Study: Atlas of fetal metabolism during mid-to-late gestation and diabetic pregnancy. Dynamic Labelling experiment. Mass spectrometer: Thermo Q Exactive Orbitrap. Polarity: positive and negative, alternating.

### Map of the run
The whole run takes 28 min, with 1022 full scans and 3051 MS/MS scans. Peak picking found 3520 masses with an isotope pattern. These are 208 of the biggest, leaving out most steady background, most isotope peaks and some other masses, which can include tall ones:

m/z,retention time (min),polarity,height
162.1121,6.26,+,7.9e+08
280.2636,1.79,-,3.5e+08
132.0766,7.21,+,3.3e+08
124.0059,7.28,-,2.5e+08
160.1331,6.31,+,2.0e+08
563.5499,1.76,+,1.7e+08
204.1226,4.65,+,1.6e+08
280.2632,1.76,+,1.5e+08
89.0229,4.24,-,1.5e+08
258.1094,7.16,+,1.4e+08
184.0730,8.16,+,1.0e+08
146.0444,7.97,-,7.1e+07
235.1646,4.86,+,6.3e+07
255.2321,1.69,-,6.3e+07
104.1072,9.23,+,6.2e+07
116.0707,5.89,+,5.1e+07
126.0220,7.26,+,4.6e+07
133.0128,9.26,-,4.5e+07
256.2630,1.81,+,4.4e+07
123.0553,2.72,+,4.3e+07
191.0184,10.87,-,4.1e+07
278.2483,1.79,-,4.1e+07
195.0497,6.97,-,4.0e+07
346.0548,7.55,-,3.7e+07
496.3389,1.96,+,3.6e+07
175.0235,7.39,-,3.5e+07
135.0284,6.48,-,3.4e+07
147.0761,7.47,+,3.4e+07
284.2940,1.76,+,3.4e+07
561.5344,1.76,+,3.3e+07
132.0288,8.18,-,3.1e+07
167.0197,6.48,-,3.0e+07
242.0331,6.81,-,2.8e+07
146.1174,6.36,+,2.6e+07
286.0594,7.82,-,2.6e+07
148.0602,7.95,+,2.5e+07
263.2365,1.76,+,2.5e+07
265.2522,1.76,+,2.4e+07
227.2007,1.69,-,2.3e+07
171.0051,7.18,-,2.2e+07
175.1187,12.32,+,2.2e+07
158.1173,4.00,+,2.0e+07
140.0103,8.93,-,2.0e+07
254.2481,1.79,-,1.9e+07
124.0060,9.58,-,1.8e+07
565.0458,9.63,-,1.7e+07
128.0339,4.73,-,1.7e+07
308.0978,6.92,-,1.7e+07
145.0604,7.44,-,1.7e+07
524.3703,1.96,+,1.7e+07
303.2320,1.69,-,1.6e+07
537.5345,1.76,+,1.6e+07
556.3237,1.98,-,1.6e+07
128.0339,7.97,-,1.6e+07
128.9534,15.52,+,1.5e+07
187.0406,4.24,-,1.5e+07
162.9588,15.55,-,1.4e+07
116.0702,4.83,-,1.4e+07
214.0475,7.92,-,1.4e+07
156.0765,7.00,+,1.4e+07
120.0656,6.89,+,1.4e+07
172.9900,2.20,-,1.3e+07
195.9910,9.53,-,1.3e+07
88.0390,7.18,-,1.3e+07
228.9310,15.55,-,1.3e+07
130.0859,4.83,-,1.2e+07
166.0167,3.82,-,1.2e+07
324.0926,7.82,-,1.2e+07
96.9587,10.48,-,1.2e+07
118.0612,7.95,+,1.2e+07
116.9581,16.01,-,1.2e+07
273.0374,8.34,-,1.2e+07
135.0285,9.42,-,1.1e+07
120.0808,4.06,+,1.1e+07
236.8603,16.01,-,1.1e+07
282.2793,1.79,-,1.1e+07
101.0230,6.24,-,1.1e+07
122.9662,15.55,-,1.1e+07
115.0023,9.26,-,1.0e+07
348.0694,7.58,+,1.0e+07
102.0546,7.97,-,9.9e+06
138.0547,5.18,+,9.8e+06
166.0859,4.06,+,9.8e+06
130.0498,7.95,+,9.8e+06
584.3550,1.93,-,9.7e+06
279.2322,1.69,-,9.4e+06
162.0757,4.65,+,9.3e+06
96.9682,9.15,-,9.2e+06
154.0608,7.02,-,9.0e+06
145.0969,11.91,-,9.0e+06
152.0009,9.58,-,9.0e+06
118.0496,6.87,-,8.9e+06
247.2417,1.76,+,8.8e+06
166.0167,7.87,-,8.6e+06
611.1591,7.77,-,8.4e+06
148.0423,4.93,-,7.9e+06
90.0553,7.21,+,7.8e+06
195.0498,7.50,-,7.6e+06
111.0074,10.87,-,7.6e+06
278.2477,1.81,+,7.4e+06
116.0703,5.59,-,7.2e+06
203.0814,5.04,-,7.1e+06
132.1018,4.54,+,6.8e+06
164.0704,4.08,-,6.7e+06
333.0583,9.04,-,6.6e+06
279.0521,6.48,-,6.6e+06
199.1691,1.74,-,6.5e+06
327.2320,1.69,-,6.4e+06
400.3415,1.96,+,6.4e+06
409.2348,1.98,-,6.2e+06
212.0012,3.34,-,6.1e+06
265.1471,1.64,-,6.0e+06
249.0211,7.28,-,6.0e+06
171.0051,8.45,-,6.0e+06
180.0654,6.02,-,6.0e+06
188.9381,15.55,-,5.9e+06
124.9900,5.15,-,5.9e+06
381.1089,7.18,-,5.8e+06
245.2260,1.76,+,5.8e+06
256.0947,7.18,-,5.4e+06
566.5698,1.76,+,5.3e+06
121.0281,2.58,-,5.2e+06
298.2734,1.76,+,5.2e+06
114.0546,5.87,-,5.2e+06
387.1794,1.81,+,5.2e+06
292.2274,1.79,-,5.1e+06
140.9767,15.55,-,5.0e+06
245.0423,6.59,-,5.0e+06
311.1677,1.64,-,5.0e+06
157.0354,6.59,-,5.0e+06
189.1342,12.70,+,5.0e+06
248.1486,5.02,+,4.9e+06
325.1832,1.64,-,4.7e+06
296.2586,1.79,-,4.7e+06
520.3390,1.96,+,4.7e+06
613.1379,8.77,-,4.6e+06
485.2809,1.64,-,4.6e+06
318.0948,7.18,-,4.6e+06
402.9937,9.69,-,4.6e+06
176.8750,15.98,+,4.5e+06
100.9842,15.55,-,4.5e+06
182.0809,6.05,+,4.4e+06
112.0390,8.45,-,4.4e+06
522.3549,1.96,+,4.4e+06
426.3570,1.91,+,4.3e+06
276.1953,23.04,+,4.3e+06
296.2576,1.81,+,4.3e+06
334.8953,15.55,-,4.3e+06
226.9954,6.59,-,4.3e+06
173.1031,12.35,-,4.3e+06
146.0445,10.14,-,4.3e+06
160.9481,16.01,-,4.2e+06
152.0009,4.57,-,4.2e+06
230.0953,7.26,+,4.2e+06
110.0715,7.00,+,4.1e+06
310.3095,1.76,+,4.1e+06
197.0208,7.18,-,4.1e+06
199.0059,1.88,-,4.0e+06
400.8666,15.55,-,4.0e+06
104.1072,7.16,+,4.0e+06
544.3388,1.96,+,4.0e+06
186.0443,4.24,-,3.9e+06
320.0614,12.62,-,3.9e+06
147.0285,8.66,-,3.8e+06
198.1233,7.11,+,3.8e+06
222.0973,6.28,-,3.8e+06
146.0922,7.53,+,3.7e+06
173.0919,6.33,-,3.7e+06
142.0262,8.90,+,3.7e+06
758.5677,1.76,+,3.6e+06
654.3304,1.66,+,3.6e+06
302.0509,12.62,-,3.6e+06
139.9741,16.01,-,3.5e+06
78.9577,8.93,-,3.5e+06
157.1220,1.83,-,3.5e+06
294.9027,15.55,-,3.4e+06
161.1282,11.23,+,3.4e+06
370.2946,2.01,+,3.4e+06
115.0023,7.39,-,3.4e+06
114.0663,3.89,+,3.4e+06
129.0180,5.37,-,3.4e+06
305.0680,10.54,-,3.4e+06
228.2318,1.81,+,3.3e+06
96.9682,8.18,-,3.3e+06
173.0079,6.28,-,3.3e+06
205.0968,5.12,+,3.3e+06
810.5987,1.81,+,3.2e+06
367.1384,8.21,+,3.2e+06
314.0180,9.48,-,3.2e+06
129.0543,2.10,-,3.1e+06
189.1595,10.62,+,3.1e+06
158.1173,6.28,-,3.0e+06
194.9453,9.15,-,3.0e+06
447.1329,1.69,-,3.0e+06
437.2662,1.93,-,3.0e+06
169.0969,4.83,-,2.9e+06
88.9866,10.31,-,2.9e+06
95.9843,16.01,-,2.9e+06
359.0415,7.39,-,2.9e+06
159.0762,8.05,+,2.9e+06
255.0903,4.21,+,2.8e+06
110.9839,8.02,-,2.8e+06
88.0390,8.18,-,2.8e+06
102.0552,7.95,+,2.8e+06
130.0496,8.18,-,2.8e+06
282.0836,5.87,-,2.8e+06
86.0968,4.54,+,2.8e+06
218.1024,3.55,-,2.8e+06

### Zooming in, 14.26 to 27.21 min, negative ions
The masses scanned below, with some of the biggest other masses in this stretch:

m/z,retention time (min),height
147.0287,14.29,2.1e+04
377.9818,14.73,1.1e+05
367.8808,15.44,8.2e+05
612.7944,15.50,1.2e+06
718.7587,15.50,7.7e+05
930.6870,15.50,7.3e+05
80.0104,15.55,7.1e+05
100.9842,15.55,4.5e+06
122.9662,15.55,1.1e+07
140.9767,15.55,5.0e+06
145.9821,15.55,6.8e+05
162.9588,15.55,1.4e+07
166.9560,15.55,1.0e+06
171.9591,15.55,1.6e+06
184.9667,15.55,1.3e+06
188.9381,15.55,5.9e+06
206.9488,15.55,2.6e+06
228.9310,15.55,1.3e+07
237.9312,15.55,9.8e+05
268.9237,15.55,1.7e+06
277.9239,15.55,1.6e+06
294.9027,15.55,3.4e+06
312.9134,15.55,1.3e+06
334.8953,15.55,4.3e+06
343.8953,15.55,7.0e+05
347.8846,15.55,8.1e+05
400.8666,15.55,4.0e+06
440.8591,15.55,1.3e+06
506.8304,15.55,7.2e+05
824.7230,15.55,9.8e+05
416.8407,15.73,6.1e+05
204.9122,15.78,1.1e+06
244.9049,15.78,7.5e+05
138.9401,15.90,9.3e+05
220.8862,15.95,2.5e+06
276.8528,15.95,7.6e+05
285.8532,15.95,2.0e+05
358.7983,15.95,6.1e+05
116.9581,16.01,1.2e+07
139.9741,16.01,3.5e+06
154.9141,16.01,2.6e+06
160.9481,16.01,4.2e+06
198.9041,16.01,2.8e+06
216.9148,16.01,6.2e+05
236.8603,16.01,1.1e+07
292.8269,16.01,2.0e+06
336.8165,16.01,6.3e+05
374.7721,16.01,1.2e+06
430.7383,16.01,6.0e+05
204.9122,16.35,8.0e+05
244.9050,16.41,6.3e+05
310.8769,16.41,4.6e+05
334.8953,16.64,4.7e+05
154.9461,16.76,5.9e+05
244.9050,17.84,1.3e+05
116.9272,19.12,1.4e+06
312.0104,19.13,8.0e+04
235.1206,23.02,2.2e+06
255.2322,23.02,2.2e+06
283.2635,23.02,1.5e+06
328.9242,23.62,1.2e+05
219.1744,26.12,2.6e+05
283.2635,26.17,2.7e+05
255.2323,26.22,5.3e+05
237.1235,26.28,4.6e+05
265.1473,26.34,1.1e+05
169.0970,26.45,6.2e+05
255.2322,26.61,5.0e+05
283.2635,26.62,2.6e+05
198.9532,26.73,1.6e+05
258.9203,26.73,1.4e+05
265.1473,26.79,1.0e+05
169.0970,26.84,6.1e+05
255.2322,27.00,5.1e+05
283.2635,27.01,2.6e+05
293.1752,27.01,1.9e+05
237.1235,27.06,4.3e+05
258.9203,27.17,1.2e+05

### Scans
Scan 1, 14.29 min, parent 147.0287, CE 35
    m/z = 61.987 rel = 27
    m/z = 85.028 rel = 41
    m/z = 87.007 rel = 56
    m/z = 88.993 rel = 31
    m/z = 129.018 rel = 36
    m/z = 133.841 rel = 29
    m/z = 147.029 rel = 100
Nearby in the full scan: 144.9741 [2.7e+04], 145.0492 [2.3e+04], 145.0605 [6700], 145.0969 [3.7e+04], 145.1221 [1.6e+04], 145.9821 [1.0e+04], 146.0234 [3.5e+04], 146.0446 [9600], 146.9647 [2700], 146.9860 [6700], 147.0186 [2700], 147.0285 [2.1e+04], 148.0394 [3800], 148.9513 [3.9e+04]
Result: Ion formula probably C5H7O5-. The call may need more than this one scan.

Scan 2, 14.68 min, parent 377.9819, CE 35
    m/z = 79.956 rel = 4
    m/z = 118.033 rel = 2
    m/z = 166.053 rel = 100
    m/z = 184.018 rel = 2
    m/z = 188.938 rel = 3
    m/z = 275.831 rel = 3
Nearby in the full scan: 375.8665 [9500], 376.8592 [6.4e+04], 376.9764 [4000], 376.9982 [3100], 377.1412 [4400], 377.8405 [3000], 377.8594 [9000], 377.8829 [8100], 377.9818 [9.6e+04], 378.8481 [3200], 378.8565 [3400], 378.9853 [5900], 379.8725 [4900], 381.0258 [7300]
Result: No confident formula. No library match.

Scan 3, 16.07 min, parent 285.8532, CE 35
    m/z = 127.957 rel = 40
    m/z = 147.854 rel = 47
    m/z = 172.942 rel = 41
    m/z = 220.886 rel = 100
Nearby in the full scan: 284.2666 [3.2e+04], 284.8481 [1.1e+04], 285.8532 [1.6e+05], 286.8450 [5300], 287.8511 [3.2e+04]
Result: Reads as inorganic or metal-containing ion. Estimated probability 0.65.

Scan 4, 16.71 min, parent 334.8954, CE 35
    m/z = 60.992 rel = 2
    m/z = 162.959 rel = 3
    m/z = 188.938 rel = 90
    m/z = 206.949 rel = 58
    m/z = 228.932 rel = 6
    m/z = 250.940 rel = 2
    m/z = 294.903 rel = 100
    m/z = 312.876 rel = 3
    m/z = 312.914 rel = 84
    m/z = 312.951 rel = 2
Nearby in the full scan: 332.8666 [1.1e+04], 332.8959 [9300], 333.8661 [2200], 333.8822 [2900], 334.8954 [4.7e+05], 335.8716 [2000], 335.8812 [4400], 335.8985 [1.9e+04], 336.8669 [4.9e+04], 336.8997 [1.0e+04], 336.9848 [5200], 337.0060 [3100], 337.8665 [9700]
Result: Reads as inorganic or metal-containing ion. Estimated probability 0.80.

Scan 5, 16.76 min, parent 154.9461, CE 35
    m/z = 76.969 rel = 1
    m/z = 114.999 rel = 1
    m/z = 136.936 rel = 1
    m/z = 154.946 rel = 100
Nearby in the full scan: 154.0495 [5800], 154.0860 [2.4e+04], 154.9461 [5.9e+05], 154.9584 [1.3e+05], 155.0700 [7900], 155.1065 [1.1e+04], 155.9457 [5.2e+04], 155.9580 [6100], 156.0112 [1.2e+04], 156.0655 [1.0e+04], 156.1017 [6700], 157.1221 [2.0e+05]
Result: Reads as inorganic or metal-containing ion. Estimated probability 0.80.

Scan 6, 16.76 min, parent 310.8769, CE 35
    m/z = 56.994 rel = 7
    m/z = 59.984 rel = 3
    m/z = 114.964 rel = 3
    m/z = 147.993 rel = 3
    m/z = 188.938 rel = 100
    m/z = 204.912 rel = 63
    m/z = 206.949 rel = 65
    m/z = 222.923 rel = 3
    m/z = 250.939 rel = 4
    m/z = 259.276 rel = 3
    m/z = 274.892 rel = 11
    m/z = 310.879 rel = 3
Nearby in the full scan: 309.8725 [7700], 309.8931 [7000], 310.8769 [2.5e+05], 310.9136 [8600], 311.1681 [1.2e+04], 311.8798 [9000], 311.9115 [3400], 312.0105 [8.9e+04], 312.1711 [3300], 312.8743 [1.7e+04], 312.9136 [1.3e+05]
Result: Reads as inorganic or metal-containing ion. Estimated probability 0.80.

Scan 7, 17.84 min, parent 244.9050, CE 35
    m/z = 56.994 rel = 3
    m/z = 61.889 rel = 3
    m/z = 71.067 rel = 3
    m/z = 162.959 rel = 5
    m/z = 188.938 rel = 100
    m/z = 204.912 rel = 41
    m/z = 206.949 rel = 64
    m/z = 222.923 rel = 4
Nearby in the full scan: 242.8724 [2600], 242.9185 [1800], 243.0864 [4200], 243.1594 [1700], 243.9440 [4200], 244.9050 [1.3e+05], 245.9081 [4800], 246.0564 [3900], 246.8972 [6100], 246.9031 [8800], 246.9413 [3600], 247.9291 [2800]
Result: Reads as inorganic or metal-containing ion. Estimated probability 0.80.

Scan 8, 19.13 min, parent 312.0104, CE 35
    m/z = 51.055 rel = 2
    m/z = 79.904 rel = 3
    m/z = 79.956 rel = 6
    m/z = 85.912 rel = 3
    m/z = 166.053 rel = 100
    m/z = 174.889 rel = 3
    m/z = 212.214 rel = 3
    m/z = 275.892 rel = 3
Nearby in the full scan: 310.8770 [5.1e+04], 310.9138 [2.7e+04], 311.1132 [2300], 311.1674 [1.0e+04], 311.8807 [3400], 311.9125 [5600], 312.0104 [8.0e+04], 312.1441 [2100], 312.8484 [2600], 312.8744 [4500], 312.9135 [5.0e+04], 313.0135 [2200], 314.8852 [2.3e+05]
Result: Ranked ion formulas (unconfirmed): C11H10N3O4S2- 0.10. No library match.

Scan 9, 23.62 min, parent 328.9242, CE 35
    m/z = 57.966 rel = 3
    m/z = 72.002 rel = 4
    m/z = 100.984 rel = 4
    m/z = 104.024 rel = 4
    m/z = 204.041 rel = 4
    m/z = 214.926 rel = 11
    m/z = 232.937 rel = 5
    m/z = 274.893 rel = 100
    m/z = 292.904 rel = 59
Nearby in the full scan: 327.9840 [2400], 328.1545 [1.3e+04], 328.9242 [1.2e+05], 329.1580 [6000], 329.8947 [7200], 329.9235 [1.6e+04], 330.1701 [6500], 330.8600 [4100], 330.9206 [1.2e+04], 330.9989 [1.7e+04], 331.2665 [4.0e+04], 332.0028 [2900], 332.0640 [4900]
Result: Reads as inorganic or metal-containing ion. Estimated probability 0.80.

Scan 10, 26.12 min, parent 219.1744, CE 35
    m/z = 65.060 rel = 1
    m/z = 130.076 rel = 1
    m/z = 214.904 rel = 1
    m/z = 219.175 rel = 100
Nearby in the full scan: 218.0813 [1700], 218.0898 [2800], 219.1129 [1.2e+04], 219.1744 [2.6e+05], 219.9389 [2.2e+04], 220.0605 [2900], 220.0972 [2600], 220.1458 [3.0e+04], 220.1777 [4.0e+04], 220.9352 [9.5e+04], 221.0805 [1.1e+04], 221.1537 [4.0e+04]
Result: Ion formula probably C15H23O-.

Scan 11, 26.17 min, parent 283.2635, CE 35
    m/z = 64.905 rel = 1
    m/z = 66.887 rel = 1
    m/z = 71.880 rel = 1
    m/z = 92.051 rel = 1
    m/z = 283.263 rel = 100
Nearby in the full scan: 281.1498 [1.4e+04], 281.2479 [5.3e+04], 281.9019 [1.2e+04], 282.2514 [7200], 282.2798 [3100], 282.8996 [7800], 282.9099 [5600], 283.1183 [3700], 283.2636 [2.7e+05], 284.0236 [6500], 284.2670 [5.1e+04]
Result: The ion is C18H35O2-.

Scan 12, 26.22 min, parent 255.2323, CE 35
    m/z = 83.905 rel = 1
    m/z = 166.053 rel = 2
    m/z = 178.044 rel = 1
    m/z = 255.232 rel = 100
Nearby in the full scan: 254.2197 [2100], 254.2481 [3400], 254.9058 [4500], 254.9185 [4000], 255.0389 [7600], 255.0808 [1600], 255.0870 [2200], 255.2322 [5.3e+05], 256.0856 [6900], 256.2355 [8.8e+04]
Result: The ion is C16H31O2-.

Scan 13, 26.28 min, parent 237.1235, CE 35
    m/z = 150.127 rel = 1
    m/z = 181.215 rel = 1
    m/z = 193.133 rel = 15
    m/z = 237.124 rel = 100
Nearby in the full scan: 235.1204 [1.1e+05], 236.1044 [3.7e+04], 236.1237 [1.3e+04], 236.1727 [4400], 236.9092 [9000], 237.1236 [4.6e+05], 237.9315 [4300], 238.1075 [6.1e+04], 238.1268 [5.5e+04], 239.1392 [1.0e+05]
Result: Ion formula probably C12H17N2O3-. A better scan would help confirm this.

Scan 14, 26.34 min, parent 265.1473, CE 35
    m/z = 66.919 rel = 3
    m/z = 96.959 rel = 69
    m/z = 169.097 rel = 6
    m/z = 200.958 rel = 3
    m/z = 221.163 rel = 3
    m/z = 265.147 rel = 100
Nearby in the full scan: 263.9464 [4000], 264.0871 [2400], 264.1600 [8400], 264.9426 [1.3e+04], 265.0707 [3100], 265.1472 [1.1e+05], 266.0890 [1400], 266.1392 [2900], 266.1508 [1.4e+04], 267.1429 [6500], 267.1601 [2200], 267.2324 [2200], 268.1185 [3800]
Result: Ion formula probably C12H25O4S-.

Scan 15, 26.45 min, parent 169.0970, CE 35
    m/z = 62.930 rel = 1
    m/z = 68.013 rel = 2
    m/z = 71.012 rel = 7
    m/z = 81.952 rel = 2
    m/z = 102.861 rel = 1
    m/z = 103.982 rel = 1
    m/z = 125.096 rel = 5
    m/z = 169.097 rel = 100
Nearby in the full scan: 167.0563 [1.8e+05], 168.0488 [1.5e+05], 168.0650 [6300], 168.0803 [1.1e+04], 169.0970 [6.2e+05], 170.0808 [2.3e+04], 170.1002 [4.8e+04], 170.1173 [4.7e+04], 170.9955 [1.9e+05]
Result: The ion is C8H13N2O2-. A better scan would help confirm this.

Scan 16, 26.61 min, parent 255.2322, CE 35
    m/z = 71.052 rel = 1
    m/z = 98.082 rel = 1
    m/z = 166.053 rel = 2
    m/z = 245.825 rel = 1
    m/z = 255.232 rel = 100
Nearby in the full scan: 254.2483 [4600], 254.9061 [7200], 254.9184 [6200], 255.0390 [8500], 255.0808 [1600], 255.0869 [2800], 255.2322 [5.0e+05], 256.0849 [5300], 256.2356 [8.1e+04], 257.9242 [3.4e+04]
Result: Ion formula probably C16H31O2-.

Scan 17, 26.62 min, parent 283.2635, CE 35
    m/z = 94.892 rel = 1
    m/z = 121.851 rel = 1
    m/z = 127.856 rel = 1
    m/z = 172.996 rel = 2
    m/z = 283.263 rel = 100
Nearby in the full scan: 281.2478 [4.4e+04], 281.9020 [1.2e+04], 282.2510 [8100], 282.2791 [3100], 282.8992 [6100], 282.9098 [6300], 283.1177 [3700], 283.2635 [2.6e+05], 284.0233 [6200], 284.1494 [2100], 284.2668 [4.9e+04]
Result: The ion is C18H35O2-.

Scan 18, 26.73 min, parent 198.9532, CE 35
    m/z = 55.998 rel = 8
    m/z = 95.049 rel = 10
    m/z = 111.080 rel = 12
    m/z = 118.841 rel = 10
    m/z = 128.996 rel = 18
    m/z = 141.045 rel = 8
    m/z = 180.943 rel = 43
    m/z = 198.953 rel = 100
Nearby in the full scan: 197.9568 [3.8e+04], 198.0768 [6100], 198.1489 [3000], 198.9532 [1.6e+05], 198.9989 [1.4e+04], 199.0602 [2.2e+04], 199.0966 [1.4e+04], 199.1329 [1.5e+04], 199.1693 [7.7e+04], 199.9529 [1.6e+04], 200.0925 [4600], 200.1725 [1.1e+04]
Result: Reads as inorganic or metal-containing ion. A better scan would help confirm this. Estimated probability 0.78.

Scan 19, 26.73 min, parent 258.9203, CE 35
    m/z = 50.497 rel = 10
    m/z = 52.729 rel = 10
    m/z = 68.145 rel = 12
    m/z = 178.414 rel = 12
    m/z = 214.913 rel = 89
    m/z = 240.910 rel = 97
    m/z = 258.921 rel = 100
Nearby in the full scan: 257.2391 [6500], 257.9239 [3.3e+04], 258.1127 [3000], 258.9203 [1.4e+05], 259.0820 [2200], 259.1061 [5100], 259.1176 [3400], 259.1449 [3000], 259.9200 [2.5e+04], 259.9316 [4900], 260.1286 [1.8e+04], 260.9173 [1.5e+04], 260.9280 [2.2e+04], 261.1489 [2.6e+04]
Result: Reads as inorganic or metal-containing ion. Estimated probability 0.80.

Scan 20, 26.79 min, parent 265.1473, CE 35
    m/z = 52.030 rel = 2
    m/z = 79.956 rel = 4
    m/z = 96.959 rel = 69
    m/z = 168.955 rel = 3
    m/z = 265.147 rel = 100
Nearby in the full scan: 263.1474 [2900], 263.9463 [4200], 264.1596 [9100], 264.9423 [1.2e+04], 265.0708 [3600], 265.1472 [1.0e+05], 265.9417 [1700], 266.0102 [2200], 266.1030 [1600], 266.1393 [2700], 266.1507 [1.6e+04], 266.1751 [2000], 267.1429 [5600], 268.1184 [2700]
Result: Ion formula probably C12H25O4S-.

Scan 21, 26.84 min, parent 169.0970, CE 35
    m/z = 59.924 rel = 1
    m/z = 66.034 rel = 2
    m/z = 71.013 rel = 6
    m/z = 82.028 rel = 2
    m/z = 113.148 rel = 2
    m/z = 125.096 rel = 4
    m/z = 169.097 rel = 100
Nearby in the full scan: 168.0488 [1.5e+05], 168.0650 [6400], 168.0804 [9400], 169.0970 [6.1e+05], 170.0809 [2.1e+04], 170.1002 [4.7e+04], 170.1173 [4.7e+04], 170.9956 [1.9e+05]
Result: Ion formula probably C8H13N2O2-. The call may need more than this one scan.

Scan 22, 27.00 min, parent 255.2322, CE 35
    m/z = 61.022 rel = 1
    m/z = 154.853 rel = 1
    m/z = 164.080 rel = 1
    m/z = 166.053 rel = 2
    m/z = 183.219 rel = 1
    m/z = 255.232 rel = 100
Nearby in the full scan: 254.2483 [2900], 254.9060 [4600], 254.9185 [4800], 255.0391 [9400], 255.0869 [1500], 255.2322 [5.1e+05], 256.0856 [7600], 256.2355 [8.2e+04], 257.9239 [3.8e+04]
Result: The ion is C16H31O2-.

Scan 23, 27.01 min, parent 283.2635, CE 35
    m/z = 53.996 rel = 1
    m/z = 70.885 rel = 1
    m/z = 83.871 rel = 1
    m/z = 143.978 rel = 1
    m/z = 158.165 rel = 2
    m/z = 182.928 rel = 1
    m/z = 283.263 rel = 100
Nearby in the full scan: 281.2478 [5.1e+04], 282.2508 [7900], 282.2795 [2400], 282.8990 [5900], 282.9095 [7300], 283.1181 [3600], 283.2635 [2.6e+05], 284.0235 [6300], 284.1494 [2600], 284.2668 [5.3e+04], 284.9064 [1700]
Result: Ion formula probably C18H35O2-.

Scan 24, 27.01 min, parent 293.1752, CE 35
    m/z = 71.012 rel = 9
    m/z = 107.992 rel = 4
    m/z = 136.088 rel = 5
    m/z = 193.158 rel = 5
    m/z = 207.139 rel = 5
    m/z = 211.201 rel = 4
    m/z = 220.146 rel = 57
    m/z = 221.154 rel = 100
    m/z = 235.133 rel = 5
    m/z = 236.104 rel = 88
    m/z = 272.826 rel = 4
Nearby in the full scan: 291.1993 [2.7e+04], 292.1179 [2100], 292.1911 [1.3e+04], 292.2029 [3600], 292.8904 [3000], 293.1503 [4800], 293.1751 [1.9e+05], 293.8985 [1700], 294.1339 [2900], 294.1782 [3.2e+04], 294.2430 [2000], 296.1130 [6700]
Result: The ion is C17H25O4-. Estimated probability 1.00.
Peak formulas, by exact mass:
236.104 C13H16O4-•
221.154 C14H21O2-
220.146 C14H20O2-•
207.139 C13H19O2-

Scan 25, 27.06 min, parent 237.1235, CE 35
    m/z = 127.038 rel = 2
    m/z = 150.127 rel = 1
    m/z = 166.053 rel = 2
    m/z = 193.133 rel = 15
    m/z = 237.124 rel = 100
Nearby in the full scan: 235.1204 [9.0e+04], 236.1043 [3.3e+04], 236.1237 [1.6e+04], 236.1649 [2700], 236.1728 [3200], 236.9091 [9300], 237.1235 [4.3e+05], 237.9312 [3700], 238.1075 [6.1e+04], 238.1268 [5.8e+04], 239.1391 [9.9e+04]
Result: Ion formula probably C12H17N2O3-.

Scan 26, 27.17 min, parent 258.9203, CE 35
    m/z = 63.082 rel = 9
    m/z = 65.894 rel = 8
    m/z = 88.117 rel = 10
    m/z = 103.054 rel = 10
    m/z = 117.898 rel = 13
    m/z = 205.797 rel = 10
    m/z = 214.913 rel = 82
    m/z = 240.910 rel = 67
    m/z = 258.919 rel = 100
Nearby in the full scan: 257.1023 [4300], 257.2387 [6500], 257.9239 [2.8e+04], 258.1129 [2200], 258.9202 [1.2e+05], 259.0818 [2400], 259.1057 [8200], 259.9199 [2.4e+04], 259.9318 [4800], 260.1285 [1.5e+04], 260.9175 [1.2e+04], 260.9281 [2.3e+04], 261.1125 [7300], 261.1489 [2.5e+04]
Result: Reads as inorganic or metal-containing ion. A better scan would help confirm this. Estimated probability 0.78.

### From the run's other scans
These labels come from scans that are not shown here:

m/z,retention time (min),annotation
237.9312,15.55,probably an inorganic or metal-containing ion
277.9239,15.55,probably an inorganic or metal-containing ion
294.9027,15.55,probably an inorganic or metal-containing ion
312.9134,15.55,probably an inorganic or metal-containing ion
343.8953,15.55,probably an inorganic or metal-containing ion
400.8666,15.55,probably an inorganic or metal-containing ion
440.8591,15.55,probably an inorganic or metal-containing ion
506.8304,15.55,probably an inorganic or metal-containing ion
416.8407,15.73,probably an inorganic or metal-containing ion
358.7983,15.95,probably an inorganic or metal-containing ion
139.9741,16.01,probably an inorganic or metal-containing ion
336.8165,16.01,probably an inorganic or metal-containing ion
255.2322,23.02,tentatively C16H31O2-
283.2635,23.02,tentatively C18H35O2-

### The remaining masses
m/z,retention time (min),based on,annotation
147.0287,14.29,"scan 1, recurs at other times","tentatively C5H7O5- (perhaps background, or a peak's tail)"
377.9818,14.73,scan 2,unlabelled
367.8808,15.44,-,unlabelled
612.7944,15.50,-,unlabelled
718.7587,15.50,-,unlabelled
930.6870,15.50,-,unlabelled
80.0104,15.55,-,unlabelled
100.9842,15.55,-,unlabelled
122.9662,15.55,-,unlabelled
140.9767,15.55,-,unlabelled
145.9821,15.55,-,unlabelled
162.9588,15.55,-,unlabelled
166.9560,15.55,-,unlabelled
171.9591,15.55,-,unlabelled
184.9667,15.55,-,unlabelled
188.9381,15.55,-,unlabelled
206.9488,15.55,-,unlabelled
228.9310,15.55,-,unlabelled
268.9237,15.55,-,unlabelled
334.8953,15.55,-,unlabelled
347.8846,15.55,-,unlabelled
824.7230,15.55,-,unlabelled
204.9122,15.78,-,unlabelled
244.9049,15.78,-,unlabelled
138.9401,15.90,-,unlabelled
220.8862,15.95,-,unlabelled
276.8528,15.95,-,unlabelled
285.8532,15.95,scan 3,probably an inorganic or metal-containing ion
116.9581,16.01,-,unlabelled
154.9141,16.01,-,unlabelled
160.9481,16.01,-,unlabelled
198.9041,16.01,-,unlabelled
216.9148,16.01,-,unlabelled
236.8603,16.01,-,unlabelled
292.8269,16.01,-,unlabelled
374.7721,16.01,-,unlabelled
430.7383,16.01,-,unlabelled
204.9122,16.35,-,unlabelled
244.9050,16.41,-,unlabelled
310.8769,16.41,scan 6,probably an inorganic or metal-containing ion
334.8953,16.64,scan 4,probably an inorganic or metal-containing ion
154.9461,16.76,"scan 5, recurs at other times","probably an inorganic or metal-containing ion (perhaps background, or a peak's tail)"
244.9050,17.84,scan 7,probably an inorganic or metal-containing ion
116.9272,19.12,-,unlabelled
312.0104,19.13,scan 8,unlabelled
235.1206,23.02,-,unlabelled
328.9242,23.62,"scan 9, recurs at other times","probably an inorganic or metal-containing ion (perhaps background, or a peak's tail)"
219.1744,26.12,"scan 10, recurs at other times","tentatively C15H23O- (perhaps background, or a peak's tail)"
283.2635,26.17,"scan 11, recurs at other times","probably C18H35O2- (perhaps background, or a peak's tail)"
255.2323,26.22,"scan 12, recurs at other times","probably C16H31O2- (perhaps background, or a peak's tail)"
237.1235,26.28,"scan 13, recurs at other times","tentatively C12H17N2O3- (perhaps background, or a peak's tail)"
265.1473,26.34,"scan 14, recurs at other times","tentatively C12H25O4S- (perhaps background, or a peak's tail)"
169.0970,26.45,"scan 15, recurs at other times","probably C8H13N2O2- (perhaps background, or a peak's tail)"
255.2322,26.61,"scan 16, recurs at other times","tentatively C16H31O2- (perhaps background, or a peak's tail)"
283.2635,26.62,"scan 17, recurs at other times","probably C18H35O2- (perhaps background, or a peak's tail)"
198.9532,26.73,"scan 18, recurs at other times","probably an inorganic or metal-containing ion (perhaps background, or a peak's tail)"
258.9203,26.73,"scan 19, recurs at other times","probably an inorganic or metal-containing ion (perhaps background, or a peak's tail)"
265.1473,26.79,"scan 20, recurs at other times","tentatively C12H25O4S- (perhaps background, or a peak's tail)"
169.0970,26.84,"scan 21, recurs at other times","tentatively C8H13N2O2- (perhaps background, or a peak's tail)"
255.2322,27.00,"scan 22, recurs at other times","probably C16H31O2- (perhaps background, or a peak's tail)"
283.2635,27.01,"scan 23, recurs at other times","tentatively C18H35O2- (perhaps background, or a peak's tail)"
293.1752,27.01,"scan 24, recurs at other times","C17H25O4- (perhaps background, or a peak's tail)"
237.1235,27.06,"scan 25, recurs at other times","tentatively C12H17N2O3- (perhaps background, or a peak's tail)"
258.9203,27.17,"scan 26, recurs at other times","probably an inorganic or metal-containing ion (perhaps background, or a peak's tail)"